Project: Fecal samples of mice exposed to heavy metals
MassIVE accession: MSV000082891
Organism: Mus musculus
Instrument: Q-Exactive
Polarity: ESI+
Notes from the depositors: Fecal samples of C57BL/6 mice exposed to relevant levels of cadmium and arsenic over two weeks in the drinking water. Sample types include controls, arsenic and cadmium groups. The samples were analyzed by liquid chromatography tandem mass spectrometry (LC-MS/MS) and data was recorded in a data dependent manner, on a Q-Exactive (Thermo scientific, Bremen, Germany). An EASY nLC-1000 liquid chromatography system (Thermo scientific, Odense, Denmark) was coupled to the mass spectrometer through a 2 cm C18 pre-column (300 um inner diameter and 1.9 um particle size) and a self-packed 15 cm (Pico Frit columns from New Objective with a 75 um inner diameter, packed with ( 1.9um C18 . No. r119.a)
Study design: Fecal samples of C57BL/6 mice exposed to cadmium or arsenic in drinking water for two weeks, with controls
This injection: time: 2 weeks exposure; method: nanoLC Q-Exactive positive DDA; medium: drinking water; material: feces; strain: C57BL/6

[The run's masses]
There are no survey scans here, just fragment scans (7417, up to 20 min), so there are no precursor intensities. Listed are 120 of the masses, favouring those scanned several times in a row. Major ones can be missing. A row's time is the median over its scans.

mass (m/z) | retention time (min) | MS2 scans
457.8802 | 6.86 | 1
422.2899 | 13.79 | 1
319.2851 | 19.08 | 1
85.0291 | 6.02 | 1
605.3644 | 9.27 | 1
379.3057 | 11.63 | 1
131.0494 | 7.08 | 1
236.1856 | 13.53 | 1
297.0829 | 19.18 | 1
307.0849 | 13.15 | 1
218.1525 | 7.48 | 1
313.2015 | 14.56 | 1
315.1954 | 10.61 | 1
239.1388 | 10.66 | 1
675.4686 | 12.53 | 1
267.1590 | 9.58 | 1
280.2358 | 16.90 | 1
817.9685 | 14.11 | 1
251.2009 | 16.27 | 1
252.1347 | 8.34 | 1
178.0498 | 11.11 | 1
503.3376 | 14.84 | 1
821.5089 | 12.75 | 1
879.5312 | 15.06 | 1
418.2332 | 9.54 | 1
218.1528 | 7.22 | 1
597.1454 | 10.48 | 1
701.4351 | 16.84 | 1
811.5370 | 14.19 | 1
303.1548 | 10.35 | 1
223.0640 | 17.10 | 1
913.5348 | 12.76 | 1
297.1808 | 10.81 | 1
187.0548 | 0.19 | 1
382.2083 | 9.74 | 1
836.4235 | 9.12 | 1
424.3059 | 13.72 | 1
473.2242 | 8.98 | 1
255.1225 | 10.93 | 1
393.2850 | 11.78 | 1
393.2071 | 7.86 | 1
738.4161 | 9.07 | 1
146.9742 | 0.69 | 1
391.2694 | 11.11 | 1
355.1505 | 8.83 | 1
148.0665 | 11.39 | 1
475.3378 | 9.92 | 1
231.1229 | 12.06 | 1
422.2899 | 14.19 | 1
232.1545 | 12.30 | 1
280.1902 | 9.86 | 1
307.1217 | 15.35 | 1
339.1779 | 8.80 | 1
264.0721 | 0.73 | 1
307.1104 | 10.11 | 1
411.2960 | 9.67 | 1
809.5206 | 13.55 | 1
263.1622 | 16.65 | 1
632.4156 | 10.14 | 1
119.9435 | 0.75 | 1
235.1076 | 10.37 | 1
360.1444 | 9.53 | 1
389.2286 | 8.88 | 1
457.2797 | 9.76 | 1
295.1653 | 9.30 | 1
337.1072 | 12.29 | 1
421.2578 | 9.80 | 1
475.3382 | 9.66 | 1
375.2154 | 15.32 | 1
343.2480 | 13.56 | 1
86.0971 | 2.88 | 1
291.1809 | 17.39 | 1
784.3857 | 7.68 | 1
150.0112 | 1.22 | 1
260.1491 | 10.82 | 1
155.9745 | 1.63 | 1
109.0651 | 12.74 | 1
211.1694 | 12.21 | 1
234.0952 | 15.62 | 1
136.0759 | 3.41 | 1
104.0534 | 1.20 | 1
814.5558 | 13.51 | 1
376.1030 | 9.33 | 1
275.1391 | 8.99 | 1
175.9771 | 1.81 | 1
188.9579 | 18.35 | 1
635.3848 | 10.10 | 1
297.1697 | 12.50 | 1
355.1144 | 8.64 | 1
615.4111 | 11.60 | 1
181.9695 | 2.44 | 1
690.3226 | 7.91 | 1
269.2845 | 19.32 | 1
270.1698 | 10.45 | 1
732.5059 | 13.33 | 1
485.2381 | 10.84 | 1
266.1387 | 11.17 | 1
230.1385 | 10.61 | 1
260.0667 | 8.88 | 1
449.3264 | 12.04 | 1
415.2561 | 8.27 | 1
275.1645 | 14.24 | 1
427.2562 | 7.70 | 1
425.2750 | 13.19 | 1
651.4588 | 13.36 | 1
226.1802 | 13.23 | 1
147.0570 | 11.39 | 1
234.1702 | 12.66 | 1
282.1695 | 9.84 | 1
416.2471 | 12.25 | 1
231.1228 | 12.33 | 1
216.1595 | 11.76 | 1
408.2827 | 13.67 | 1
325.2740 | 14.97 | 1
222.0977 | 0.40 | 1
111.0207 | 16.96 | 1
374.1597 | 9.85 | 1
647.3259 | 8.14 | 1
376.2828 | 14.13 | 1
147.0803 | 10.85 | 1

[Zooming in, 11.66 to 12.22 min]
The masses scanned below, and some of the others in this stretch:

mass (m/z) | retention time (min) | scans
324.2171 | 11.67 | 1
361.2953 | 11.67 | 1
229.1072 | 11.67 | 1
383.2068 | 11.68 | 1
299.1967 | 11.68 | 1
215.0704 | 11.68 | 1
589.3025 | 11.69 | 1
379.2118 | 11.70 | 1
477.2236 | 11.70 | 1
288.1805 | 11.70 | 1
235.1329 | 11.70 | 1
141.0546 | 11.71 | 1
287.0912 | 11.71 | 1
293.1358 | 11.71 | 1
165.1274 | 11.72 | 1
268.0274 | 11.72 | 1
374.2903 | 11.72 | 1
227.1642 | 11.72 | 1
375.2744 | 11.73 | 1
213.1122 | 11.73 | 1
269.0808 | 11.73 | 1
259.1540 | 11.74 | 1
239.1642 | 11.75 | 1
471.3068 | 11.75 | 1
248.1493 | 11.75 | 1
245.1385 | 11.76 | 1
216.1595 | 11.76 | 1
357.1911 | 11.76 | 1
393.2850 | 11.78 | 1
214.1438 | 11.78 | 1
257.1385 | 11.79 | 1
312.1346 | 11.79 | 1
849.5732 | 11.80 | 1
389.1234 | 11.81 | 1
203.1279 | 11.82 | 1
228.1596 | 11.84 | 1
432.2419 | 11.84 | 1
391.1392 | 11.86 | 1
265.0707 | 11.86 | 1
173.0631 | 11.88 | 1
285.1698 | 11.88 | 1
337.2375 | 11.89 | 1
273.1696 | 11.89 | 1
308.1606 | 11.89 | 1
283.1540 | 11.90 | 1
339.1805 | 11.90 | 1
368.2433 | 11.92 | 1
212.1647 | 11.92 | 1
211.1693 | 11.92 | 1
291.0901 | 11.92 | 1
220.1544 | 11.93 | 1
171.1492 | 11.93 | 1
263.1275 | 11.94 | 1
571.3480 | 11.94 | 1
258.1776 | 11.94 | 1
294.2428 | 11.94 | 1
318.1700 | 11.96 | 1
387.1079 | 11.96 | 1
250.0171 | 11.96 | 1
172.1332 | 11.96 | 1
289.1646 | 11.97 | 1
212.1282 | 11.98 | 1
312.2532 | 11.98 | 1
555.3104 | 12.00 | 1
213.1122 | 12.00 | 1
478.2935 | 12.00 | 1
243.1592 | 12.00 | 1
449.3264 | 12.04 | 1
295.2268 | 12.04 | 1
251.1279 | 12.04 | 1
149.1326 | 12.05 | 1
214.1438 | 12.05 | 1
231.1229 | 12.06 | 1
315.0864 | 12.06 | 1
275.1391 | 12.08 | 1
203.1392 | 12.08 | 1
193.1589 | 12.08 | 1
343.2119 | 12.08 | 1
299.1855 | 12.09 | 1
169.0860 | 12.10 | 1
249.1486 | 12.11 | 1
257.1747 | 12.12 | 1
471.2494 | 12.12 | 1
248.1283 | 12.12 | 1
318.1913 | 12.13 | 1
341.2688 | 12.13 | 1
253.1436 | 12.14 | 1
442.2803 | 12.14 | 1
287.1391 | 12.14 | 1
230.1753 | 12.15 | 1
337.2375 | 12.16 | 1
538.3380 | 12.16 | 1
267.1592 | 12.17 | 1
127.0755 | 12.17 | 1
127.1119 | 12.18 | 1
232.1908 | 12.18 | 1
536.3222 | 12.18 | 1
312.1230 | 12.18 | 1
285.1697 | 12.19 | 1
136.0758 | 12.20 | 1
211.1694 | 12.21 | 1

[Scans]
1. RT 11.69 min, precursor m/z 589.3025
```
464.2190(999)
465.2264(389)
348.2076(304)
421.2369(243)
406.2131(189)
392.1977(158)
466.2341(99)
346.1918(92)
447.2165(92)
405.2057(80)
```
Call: Likely formula C33H40N4O6 ([M+H]+, ion C33H41N4O6+).
Candidates for C33H40N4O6 [M+H]+, with the chance of each:
CC=C1C(=CC2=NC(=Cc3[nH]c(CC4NC(=O)C(CC)=C4C)c(C)c3CCC(=O)O)C(CCC(=O)O)=C2C)NC(=O)C1C (in silico): 0.13
something else: 0.87
Annotated peaks:
466.2341: C26H32N3O5+
465.2264: C28H33O6+
464.2190: C26H30N3O5+
447.2165: C28H31O5+
406.2131: C24H28N3O3+
392.1977: C23H26N3O3+
348.2076: C22H26N3O+
346.1918: C22H24N3O+

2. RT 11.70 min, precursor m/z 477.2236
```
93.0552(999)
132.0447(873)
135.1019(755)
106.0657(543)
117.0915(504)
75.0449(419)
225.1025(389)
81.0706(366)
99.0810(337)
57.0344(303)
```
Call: Likely formula C24H32N2O8 ([M+H]+, ion C24H33N2O8+).
Annotated peaks:
225.1025: C14H13N2O+
135.1019: C6H15O3+
132.0447: C8H6NO+
117.0915: C6H13O2+
106.0657: C7H8N+
99.0810: C6H11O+
93.0552: C3H9O3+
81.0706: C6H9+
75.0449: C3H7O2+
57.0344: C3H5O+

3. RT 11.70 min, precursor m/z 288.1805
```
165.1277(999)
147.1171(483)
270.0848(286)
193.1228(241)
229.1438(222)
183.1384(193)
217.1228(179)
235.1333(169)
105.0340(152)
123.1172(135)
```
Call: Tentative composition C14H26NO5+.
Annotated peaks:
235.1333: C14H19O3+ (loss of 2 H2O + NH3)
229.1438: C12H21O4+ (loss of C2H5NO)
217.1228: C14H17O2+
193.1228: C12H17O2+
183.1384: C11H19O2+
165.1277: C11H17O+
147.1171: C11H15+
123.1172: C9H15+
105.0340: C7H5O+

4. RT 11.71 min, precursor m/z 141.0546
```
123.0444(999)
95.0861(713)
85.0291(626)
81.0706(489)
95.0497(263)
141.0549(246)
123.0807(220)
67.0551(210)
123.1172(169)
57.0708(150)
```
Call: The ion is C7H9O3+.
Annotated peaks:
141.0549: C7H9O3+ precursor
123.0444: C7H7O2+ (loss of H2O)
95.0497: C6H7O+ (loss of CH2O2)
85.0291: C4H5O2+ (loss of C3H4O)
67.0551: C5H7+ (loss of C2H2O3)
57.0708: C4H9+ (loss of C3O3)

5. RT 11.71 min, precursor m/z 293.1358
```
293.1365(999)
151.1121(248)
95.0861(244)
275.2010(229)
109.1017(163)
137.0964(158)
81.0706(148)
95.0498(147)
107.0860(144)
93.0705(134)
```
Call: Likely formula C14H22O5 ([M+Na]+, ion C14H22NaO5+).
Annotated peaks:
293.1365: C14H22NaO5+ precursor
151.1121: C10H15O+
137.0964: C9H13O+
109.1017: C8H13+
107.0860: C8H11+
95.0861: C7H11+
95.0498: C6H7O+
93.0705: C7H9+
81.0706: C6H9+

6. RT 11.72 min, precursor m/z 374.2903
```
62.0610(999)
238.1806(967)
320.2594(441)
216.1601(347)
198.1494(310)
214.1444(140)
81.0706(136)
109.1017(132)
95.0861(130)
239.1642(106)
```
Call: A weak lead: NAE 18:1;O3, C20H39NO5, [M+H]+.
Annotated peaks:
320.2594: C20H34NO2+ (loss of 3 H2O)
216.1601: C11H22NO3+
214.1444: C11H20NO3+
198.1494: C11H20NO2+
109.1017: C8H13+
95.0861: C7H11+
81.0706: C6H9+
62.0610: C2H8NO+

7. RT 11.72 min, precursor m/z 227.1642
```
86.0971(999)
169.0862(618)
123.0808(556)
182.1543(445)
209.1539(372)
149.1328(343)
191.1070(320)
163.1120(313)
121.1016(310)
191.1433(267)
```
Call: Mass differences fit H2O to 209.1539, 2 H2O to 191.1433. Low-mass fragments fit 149.1328 C11H17+, 121.1016 C9H13+.

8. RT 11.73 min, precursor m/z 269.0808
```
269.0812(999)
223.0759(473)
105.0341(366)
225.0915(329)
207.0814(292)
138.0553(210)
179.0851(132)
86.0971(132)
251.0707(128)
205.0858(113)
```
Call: Mass differences fit H2O to 251.0707, CO2 to 225.0915, CH2O2 to 223.0759. Low-mass fragments fit 86.0971 C5H12N+. Commonly read as 86.0971 (leucine or isoleucine immonium), though other structures fit. Tentative formulas, best first: C8H17N2O6S+, score 0.16.

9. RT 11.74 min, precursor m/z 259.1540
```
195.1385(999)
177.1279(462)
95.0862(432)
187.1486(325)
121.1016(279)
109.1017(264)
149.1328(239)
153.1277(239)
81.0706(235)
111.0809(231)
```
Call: Tentative composition C13H23O5+.
Annotated peaks:
195.1385: C12H19O2+ (loss of CH2O2 + H2O)
177.1279: C12H17O+
153.1277: C10H17O+
149.1328: C11H17+
121.1016: C9H13+
111.0809: C7H11O+
109.1017: C8H13+
95.0862: C7H11+
81.0706: C6H9+

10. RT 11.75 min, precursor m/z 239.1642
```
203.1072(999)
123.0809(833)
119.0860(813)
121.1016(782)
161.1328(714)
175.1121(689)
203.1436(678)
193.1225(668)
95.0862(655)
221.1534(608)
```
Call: The ion is C14H23O3+.
Annotated peaks:
221.1534: C14H21O2+ (loss of H2O)
203.1436: C14H19O+ (loss of 2 H2O)
193.1225: C12H17O2+ (loss of C2H6O)
175.1121: C12H15O+
161.1328: C12H17+ (loss of C2H6O3)
123.0809: C8H11O+
121.1016: C9H13+
119.0860: C9H11+
95.0862: C7H11+

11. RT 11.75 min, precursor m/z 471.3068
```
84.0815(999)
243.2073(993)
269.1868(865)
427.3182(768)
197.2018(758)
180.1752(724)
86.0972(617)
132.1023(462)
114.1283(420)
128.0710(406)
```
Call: Mass differences fit CO2 to 427.3182. Low-mass fragments fit 114.1283 C7H16N+, 86.0972 C5H12N+, 84.0815 C5H10N+. Commonly read as 86.0972 (leucine or isoleucine immonium), 84.0815 (lysine or pipecolate immonium), though other structures fit. Tentative formulas, best first: C24H43N2O7+, score 0.15.

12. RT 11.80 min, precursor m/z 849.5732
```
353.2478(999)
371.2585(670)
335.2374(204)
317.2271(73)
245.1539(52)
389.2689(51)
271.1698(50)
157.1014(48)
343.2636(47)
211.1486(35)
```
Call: The ion is C48H81O12+. Likely class: Steroids and steroid derivatives.
Annotated peaks:
389.2689: C24H37O4+
371.2585: C24H35O3+
353.2478: C24H33O2+
343.2636: C23H35O2+
335.2374: C24H31O+
317.2271: C24H29+
271.1698: C18H23O2+
245.1539: C16H21O2+
157.1014: C12H13+

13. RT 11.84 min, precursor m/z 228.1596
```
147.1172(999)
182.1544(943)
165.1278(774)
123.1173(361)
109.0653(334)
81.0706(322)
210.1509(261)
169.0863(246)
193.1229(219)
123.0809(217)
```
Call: Likely formula C12H21NO3 ([M+H]+, ion C12H22NO3+).
Annotated peaks:
210.1509: C12H20NO2+ (loss of H2O)
193.1229: C12H17O2+ (loss of H2O + NH3)
182.1544: C11H20NO+ (loss of CH2O2)
169.0863: C9H13O3+ (loss of C3H9N)
165.1278: C11H17O+ (loss of CH5NO2)
147.1172: C11H15+
123.1173: C9H15+
123.0809: C8H11O+
109.0653: C7H9O+
81.0706: C6H9+

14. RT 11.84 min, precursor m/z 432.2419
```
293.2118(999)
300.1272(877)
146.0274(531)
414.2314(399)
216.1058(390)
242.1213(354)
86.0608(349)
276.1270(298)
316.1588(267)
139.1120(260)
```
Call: Likely formula C21H37NO6S ([M+H]+, ion C21H38NO6S+).
Annotated peaks:
414.2314: C21H36NO5S+ (loss of H2O)
316.1588: C15H26NO4S+
300.1272: C14H22NO4S+
293.2118: C18H29O3+
276.1270: C12H22NO4S+
242.1213: C12H20NO2S+
216.1058: C10H18NO2S+
146.0274: C5H8NO2S+
139.1120: C9H15O+
86.0608: C4H8NO+

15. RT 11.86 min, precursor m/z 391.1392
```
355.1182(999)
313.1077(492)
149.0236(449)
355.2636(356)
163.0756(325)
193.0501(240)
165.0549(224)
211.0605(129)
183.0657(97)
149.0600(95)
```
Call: Likely formula C20H22O8 ([M+H]+, ion C20H23O8+).
Annotated peaks:
355.1182: C20H19O6+ (loss of 2 H2O)
313.1077: C18H17O5+ (loss of C2H6O3)
211.0605: C10H11O5+
193.0501: C10H9O4+
183.0657: C9H11O4+
165.0549: C9H9O3+
163.0756: C10H11O2+
149.0600: C9H9O2+
149.0236: C8H5O3+

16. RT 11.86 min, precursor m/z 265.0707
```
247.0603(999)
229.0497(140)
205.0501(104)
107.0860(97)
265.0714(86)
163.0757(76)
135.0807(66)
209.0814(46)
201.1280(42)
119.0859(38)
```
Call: Likely formula C13H12O6 ([M+H]+, ion C13H13O6+).
Annotated peaks:
265.0714: C13H13O6+ precursor
247.0603: C13H11O5+ (loss of H2O)
229.0497: C13H9O4+ (loss of 2 H2O)
209.0814: C11H13O4+ (loss of C2O2)
205.0501: C11H9O4+ (loss of C2H4O2)
163.0757: C10H11O2+
135.0807: C9H11O+

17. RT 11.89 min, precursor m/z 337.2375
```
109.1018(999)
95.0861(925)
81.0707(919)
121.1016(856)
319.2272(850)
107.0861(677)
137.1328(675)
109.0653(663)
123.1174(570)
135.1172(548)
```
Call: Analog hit: FA 18:2;O3 | [M+H-2H2O]+ | delta +44.0262 | +C2H4O. Ion formula C20H33O4+. The scaffold is a hypothesis.
Annotated peaks:
319.2272: C20H31O3+ (loss of H2O)
135.1172: C10H15+
123.1174: C9H15+
121.1016: C9H13+
109.1018: C8H13+
109.0653: C7H9O+
107.0861: C8H11+
95.0861: C7H11+
81.0707: C6H9+

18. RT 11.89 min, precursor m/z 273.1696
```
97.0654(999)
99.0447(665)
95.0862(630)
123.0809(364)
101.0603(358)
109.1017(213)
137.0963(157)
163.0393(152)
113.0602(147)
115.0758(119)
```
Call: The ion is C14H25O5+.
Annotated peaks:
137.0963: C9H13O+
123.0809: C8H11O+
115.0758: C6H11O2+
113.0602: C6H9O2+
109.1017: C8H13+
101.0603: C5H9O2+
99.0447: C5H7O2+
97.0654: C6H9O+
95.0862: C7H11+

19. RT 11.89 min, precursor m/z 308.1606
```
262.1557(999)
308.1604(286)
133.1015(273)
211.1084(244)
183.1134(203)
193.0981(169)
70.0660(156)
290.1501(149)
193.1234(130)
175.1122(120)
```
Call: Likely formula C15H21N3O4 ([M+H]+, ion C15H22N3O4+).
Annotated peaks:
308.1604: C15H22N3O4+ precursor
290.1501: C15H20N3O3+ (loss of H2O)
262.1557: C14H20N3O2+ (loss of CH2O2)
211.1084: C10H15N2O3+ (loss of C5H7NO)
193.1234: C12H17O2+
193.0981: C10H13N2O2+
183.1134: C9H15N2O2+
175.1122: C12H15O+
133.1015: C10H13+
70.0660: C4H8N+

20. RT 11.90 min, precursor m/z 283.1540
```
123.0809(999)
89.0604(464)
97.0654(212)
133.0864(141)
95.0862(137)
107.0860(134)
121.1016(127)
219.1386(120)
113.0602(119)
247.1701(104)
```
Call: Likely formula C15H22O5 ([M+H]+, ion C15H23O5+).
Candidates for C15H22O5 [M+H]+, with the chance of each:
artemisinin, CC1CCC2C(C)C(=O)OC3OC4(C)CCC1C32OO4: 0.17
CC1CCC2CC(=O)OC3(C)OC4(C)CCC1C23OO4: 0.11
CC1CCC2C(C)C(=O)OC3OC4CC1C32OC4(C)O: 0.10
something else: 0.62
Annotated peaks:
219.1386: C14H19O2+ (loss of CH2O2 + H2O)
133.0864: C6H13O3+
123.0809: C8H11O+
121.1016: C9H13+
113.0602: C6H9O2+
107.0860: C8H11+
97.0654: C6H9O+
95.0862: C7H11+
89.0604: C4H9O2+

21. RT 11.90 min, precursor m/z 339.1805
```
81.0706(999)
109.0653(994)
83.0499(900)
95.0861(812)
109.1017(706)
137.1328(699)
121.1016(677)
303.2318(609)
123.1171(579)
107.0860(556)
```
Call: Tentative composition C18H27O6+.
Annotated peaks:
137.1328: C10H17+
123.1171: C9H15+
121.1016: C9H13+
109.1017: C8H13+
109.0653: C7H9O+
107.0860: C8H11+
95.0861: C7H11+
83.0499: C5H7O+
81.0706: C6H9+

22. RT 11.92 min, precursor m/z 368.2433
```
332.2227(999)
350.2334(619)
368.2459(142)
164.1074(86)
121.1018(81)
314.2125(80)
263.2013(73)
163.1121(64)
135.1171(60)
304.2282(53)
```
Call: Likely formula C20H33NO5 ([M+H]+, ion C20H34NO5+).
Candidates for C20H33NO5 [M+H]+, with the chance of each:
CC1C(O)C=CC2CC(C(O)CCCCCCC(O)CC(=O)O)C=CN21 (in silico): 0.12
something else: 0.88
Annotated peaks:
368.2459: C20H34NO5+ precursor
350.2334: C20H32NO4+ (loss of H2O)
332.2227: C20H30NO3+ (loss of 2 H2O)
314.2125: C20H28NO2+ (loss of 3 H2O)
304.2282: C19H30NO2+ (loss of CH2O2 + H2O)
263.2013: C17H27O2+
164.1074: C10H14NO+
163.1121: C11H15O+
135.1171: C10H15+
121.1018: C9H13+

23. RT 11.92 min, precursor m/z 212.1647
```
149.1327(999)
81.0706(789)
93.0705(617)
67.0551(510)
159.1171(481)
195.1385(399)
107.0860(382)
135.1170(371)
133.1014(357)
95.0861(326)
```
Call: The ion is C12H22NO2+.
Annotated peaks:
195.1385: C12H19O2+ (loss of NH3)
159.1171: C12H15+ (loss of 2 H2O + NH3)
149.1327: C11H17+ (loss of CH5NO2)
135.1170: C10H15+ (loss of C2H7NO2)
133.1014: C10H13+
107.0860: C8H11+
95.0861: C7H11+
93.0705: C7H9+
81.0706: C6H9+
67.0551: C5H7+

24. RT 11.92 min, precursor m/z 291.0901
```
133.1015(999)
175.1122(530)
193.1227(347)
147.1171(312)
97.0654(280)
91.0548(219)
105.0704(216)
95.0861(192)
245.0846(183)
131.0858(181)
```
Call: Likely formula C12H18O6S ([M+H]+, ion C12H19O6S+).
Annotated peaks:
245.0846: C11H17O4S+ (loss of CH2O2)
193.1227: C12H17O2+ (loss of H2O4S)
147.1171: C11H15+
133.1015: C10H13+
131.0858: C10H11+
105.0704: C8H9+
97.0654: C6H9O+
95.0861: C7H11+
91.0548: C7H7+

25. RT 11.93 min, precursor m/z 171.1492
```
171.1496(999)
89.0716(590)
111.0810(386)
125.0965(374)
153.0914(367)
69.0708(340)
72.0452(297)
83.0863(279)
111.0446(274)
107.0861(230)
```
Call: Likely formula C9H18N2O ([M+H]+, ion C9H19N2O+).
Candidates for C9H18N2O [M+H]+, with the chance of each:
3-Cyclohexyl-1,1-dimethylurea, CN(C)C(=O)NC1CCCCC1: 0.12
something else: 0.88
Annotated peaks:
171.1496: C9H19N2O+ precursor
125.0965: C8H13O+ (loss of CH6N2)
111.0810: C7H11O+ (loss of C2H8N2)
107.0861: C8H11+
89.0716: C3H9N2O+ (loss of C6H10)
83.0863: C6H11+ (loss of C3H8N2O)
72.0452: C3H6NO+ (loss of C6H13N)
69.0708: C5H9+

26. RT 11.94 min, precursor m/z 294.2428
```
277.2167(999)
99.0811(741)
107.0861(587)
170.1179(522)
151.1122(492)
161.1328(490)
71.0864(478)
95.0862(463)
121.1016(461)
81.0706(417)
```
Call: The ion is C18H32NO2+.
Annotated peaks:
277.2167: C18H29O2+ (loss of NH3)
170.1179: C9H16NO2+
161.1328: C12H17+
151.1122: C10H15O+
121.1016: C9H13+
107.0861: C8H11+
99.0811: C6H11O+
95.0862: C7H11+
81.0706: C6H9+
71.0864: C5H11+

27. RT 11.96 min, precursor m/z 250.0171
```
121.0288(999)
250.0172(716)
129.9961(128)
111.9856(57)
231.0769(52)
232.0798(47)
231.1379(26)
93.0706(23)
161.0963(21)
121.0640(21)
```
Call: Tentative formulas, best first: C11H8NO4S+, score 0.51. If right, neutral C11H7NO4S, [M+H]+. If C11H8NO4S+: assigned ions: 129.9961 C4H4NO2S+, 121.0288 C7H5O2+, 111.9856 C4H2NOS+.

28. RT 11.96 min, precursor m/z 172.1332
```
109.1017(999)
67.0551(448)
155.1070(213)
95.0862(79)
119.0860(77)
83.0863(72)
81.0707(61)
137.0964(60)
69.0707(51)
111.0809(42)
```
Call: The ion is C9H18NO2+.
Annotated peaks:
155.1070: C9H15O2+ (loss of NH3)
137.0964: C9H13O+ (loss of H2O + NH3)
119.0860: C9H11+ (loss of 2 H2O + NH3)
111.0809: C7H11O+ (loss of C2H7NO)
109.1017: C8H13+ (loss of CH5NO2)
95.0862: C7H11+ (loss of C2H7NO2)
83.0863: C6H11+ (loss of C3H7NO2)
81.0707: C6H9+ (loss of C3H9NO2)
69.0707: C5H9+
67.0551: C5H7+

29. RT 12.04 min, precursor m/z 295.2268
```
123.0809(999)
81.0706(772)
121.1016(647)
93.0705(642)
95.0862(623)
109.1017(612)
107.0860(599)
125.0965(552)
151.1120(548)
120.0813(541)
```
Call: C18H30O3, [M+H]+: FA 18:3;O or an isomer (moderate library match).
Annotated peaks:
151.1120: C10H15O+
125.0965: C8H13O+
123.0809: C8H11O+
121.1016: C9H13+
109.1017: C8H13+
107.0860: C8H11+
95.0862: C7H11+
93.0705: C7H9+
81.0706: C6H9+

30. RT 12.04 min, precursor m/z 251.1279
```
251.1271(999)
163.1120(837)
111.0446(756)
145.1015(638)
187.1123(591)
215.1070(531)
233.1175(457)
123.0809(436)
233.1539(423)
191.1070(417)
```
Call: The ion is C14H19O4+.
Annotated peaks:
251.1271: C14H19O4+ precursor
233.1175: C14H17O3+ (loss of H2O)
215.1070: C14H15O2+ (loss of 2 H2O)
191.1070: C12H15O2+ (loss of C2H4O2)
187.1123: C13H15O+ (loss of CH2O2 + H2O)
163.1120: C11H15O+ (loss of C3H4O3)
145.1015: C11H13+
123.0809: C8H11O+
111.0446: C6H7O2+

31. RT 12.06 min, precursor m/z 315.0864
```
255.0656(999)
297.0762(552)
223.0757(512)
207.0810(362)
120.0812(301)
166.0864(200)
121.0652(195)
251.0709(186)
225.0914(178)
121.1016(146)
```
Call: Mass differences fit H2O to 297.0762, C2H4O2 to 255.0656, CH2O2 + H2O to 251.0709. Low-mass fragments fit 120.0812 C8H10N+. Commonly read as 120.0812 (phenylalanine immonium), though other structures fit. Tentative formulas, best first: C11H16N4O5P+, score 0.39.

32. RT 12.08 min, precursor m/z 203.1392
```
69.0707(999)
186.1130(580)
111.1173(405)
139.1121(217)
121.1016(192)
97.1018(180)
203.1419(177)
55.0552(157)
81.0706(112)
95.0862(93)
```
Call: The ion is C9H19N2O3+.
Annotated peaks:
203.1419: C9H19N2O3+ precursor
186.1130: C9H16NO3+ (loss of NH3)
111.1173: C8H15+ (loss of CH4N2O3)
97.1018: C7H13+
95.0862: C7H11+
81.0706: C6H9+
69.0707: C5H9+
55.0552: C4H7+

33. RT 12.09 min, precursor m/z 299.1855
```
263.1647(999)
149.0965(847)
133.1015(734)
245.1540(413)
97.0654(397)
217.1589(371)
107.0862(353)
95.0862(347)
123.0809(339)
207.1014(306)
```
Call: Likely formula C16H26O5 ([M+H]+, ion C16H27O5+).
Annotated peaks:
263.1647: C16H23O3+ (loss of 2 H2O)
245.1540: C16H21O2+ (loss of 3 H2O)
217.1589: C15H21O+
149.0965: C10H13O+
133.1015: C10H13+
123.0809: C8H11O+
107.0862: C8H11+
97.0654: C6H9O+
95.0862: C7H11+

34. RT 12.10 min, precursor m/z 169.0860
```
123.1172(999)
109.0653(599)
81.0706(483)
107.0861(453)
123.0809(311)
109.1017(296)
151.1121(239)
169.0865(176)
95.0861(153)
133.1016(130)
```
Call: Likely formula C9H12O3 ([M+H]+, ion C9H13O3+).
Annotated peaks:
169.0865: C9H13O3+ precursor
123.0809: C8H11O+ (loss of CH2O2)
109.0653: C7H9O+ (loss of C2H4O2)
107.0861: C8H11+ (loss of CH2O3)
95.0861: C7H11+ (loss of C2H2O3)
81.0706: C6H9+ (loss of C3H4O3)

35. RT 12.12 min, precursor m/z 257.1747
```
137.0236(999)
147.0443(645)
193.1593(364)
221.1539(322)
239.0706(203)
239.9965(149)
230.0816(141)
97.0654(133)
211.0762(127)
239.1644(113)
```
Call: Likely formula C14H24O4 ([M+H]+, ion C14H25O4+).

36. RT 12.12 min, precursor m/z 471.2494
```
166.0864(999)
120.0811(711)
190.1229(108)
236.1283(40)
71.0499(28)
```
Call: The ion is C26H35N2O6+. Likely class: Carboxylic acids and derivatives.
Annotated peaks:
236.1283: C13H18NO3+
190.1229: C12H16NO+
166.0864: C9H12NO2+
120.0811: C8H10N+

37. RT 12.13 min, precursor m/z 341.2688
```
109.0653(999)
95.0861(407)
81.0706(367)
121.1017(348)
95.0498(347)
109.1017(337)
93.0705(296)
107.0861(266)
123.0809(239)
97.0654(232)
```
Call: Low-mass fragments fit 121.1017 C9H13+, 109.1017 C8H13+, 107.0861 C8H11+, 95.0861 C7H11+, 93.0705 C7H9+, 81.0706 C6H9+.

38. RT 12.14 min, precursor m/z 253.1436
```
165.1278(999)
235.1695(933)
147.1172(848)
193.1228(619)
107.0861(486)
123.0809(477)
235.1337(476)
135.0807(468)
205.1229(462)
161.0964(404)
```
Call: Mass differences fit H2O to 235.1337, C2H4O2 to 193.1228, C6H10O4 to 107.0861. Low-mass fragments fit 147.1172 C11H15+, 107.0861 C8H11+.

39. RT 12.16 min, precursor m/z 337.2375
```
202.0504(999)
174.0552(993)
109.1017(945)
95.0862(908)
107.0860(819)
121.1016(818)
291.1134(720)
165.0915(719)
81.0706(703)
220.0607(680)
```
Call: Likely formula C20H32O4 ([M+H]+, ion C20H33O4+).
Annotated peaks:
165.0915: C10H13O2+
121.1016: C9H13+
109.1017: C8H13+
107.0860: C8H11+
95.0862: C7H11+
81.0706: C6H9+

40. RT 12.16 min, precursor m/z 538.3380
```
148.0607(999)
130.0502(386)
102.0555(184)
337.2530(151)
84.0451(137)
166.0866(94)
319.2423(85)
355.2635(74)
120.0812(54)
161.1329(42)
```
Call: Likely formula C29H47NO8 ([M+H]+, ion C29H48NO8+). Likely class: Steroids and steroid derivatives.
Annotated peaks:
355.2635: C24H35O2+
166.0866: C9H12NO2+
161.1329: C12H17+
148.0607: C5H10NO4+
130.0502: C5H8NO3+
120.0812: C8H10N+
102.0555: C4H8NO2+
84.0451: C4H6NO+

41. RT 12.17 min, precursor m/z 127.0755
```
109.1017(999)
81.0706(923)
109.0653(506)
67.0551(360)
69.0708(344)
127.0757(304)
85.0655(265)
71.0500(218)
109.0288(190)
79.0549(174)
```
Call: Likely formula C7H10O2 ([M+H]+, ion C7H11O2+).
Annotated peaks:
127.0757: C7H11O2+ precursor
109.0653: C7H9O+ (loss of H2O)
85.0655: C5H9O+ (loss of C2H2O)
81.0706: C6H9+ (loss of CH2O2)
79.0549: C6H7+ (loss of CH4O2)
71.0500: C4H7O+ (loss of C3H4O)
69.0708: C5H9+ (loss of C2H2O2)
67.0551: C5H7+ (loss of C2H4O2)

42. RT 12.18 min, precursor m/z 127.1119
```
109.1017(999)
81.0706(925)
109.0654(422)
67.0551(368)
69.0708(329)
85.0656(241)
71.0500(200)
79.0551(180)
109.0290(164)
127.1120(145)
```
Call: Likely formula C8H14O ([M+H]+, ion C8H15O+).
Annotated peaks:
127.1120: C8H15O+ precursor
109.1017: C8H13+ (loss of H2O)
85.0656: C5H9O+ (loss of C3H6)
81.0706: C6H9+ (loss of C2H6O)
79.0551: C6H7+
71.0500: C4H7O+ (loss of C4H8)
69.0708: C5H9+ (loss of C3H6O)
67.0551: C5H7+ (loss of C3H8O)

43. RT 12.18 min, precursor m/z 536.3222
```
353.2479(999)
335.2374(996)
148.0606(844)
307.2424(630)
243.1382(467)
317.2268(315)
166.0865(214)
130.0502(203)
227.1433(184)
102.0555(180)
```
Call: Likely formula C29H45NO8 ([M+H]+, ion C29H46NO8+). Likely class: Steroids and steroid derivatives.
Annotated peaks:
353.2479: C24H33O2+
307.2424: C23H31+
243.1382: C16H19O2+
227.1433: C16H19O+
166.0865: C9H12NO2+
148.0606: C5H10NO4+
130.0502: C5H8NO3+
102.0555: C4H8NO2+

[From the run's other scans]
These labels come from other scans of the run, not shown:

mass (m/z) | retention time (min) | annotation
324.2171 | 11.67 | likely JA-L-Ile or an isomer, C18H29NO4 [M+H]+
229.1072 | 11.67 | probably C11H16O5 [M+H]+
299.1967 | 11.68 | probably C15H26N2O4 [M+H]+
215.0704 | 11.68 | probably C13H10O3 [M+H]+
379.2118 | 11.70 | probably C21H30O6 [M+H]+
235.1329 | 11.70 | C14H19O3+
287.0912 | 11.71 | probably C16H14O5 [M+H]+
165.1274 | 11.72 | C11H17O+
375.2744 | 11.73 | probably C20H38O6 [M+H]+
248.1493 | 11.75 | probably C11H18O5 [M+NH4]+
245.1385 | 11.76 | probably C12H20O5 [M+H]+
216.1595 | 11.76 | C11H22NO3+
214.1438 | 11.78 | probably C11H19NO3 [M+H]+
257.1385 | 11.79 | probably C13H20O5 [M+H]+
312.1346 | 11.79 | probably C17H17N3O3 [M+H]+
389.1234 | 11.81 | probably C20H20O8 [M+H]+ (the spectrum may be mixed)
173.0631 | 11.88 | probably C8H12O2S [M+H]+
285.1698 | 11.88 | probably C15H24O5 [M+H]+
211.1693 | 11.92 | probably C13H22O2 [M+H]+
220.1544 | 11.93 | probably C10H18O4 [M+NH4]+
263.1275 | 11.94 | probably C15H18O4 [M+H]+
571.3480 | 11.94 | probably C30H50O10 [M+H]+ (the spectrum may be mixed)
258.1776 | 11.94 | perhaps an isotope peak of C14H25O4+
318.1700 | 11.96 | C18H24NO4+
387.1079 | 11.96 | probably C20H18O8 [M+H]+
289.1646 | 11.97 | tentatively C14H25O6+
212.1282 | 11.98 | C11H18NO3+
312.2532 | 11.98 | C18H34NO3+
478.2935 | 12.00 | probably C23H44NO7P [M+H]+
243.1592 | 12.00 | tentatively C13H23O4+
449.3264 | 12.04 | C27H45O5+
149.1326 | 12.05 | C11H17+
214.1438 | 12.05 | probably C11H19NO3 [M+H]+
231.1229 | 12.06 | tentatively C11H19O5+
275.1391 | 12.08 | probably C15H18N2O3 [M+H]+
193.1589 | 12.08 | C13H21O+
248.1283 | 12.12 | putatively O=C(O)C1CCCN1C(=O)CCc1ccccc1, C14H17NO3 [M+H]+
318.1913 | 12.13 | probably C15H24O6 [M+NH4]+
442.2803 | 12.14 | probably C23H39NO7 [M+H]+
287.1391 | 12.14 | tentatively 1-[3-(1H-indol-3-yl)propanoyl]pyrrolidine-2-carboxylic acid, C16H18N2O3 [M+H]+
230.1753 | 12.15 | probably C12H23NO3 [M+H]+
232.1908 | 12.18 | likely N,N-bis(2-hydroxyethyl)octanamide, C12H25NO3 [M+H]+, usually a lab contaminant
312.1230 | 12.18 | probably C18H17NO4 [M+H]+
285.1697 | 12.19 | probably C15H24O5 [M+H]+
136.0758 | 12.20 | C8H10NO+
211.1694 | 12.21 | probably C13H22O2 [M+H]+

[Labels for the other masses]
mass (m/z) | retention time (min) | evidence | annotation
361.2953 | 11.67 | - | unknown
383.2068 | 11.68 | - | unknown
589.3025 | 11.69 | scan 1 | probably C33H40N4O6 [M+H]+
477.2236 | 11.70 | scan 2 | probably C24H32N2O8 [M+H]+
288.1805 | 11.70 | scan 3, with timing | probably [M+NH4]+ of the molecule that gives 293.1358 (C14H22O5)
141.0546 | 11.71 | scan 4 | C7H9O3+
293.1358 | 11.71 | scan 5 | probably C14H22O5 [M+Na]+
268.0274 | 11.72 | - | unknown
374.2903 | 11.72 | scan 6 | tentatively NAE 18:1;O3, C20H39NO5 [M+H]+
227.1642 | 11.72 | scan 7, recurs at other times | unknown (perhaps background, or a peak's tail)
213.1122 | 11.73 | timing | probably [M+H-H2O]+ of the molecule that gives 248.1493 (C11H18O5)
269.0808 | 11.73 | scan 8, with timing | probably [M+H-H2O]+ of the molecule that gives 287.0912 (C16H14O5)
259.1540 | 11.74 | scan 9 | tentatively C13H23O5+
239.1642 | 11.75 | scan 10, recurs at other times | C14H23O3+ (perhaps background, or a peak's tail)
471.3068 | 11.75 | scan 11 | unknown
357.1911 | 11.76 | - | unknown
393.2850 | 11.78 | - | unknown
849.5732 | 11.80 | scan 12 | C48H81O12+
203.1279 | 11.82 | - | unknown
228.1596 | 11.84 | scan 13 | probably C12H21NO3 [M+H]+
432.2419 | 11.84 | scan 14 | probably C21H37NO6S [M+H]+
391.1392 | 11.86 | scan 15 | probably C20H22O8 [M+H]+
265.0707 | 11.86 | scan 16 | probably C13H12O6 [M+H]+
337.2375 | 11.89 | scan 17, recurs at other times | C20H33O4+ (perhaps background, or a peak's tail)
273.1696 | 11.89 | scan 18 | C14H25O5+
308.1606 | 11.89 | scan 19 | probably C15H21N3O4 [M+H]+
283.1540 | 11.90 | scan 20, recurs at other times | probably C15H22O5 [M+H]+ (perhaps background, or a peak's tail)
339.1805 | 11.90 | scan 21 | tentatively C18H27O6+
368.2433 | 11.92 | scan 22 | probably C20H33NO5 [M+H]+
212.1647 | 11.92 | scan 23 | C12H22NO2+
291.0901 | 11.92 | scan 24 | probably C12H18O6S [M+H]+
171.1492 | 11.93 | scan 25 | probably C9H18N2O [M+H]+
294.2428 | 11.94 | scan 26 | C18H32NO2+
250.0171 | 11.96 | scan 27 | unknown
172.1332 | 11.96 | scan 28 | C9H18NO2+
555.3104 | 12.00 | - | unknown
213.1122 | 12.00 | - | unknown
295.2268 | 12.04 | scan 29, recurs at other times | tentatively FA 18:3;O or an isomer, C18H30O3 [M+H]+ (perhaps background, or a peak's tail)
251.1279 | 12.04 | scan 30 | C14H19O4+
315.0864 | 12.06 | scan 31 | unknown
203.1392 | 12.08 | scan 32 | C9H19N2O3+
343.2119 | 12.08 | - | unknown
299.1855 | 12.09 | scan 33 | probably C16H26O5 [M+H]+
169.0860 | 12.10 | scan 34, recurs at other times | probably C9H12O3 [M+H]+ (perhaps background, or a peak's tail)
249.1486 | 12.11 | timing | probably [M+H-2H2O]+ of the molecule that gives 285.1697 (C15H24O5)
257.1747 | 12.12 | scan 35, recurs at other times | probably C14H24O4 [M+H]+ (perhaps background, or a peak's tail)
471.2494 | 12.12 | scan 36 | C26H35N2O6+
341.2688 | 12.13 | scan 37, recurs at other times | unknown (perhaps background, or a peak's tail)
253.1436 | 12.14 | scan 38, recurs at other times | unknown (perhaps background, or a peak's tail)
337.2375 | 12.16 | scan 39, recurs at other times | probably C20H32O4 [M+H]+ (perhaps background, or a peak's tail)
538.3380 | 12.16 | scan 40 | probably C29H47NO8 [M+H]+
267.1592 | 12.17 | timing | probably [M+H-H2O]+ of the molecule that gives 285.1697 (C15H24O5)
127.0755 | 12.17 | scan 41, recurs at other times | probably C7H10O2 [M+H]+ (perhaps background, or a peak's tail)
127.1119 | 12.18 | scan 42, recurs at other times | probably C8H14O [M+H]+ (perhaps background, or a peak's tail)
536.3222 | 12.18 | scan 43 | probably C29H45NO8 [M+H]+

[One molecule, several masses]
- At 11.71 min, 2 masses probably come from one molecule, C16H14O5: 287.0912 [M+H]+ and 269.0808 [M+H-H2O]+.
- At 11.71 min, 2 masses probably come from one molecule, C14H22O5: 293.1358 [M+Na]+ and 288.1805 [M+NH4]+.
- At 11.75 min, 2 masses probably come from one molecule, C11H18O5: 248.1493 [M+NH4]+ and 213.1122 [M+H-H2O]+.
- At 12.19 min, 3 masses probably come from one molecule, C15H24O5: 285.1697 [M+H]+, 267.1592 [M+H-H2O]+ and 249.1486 [M+H-2H2O]+.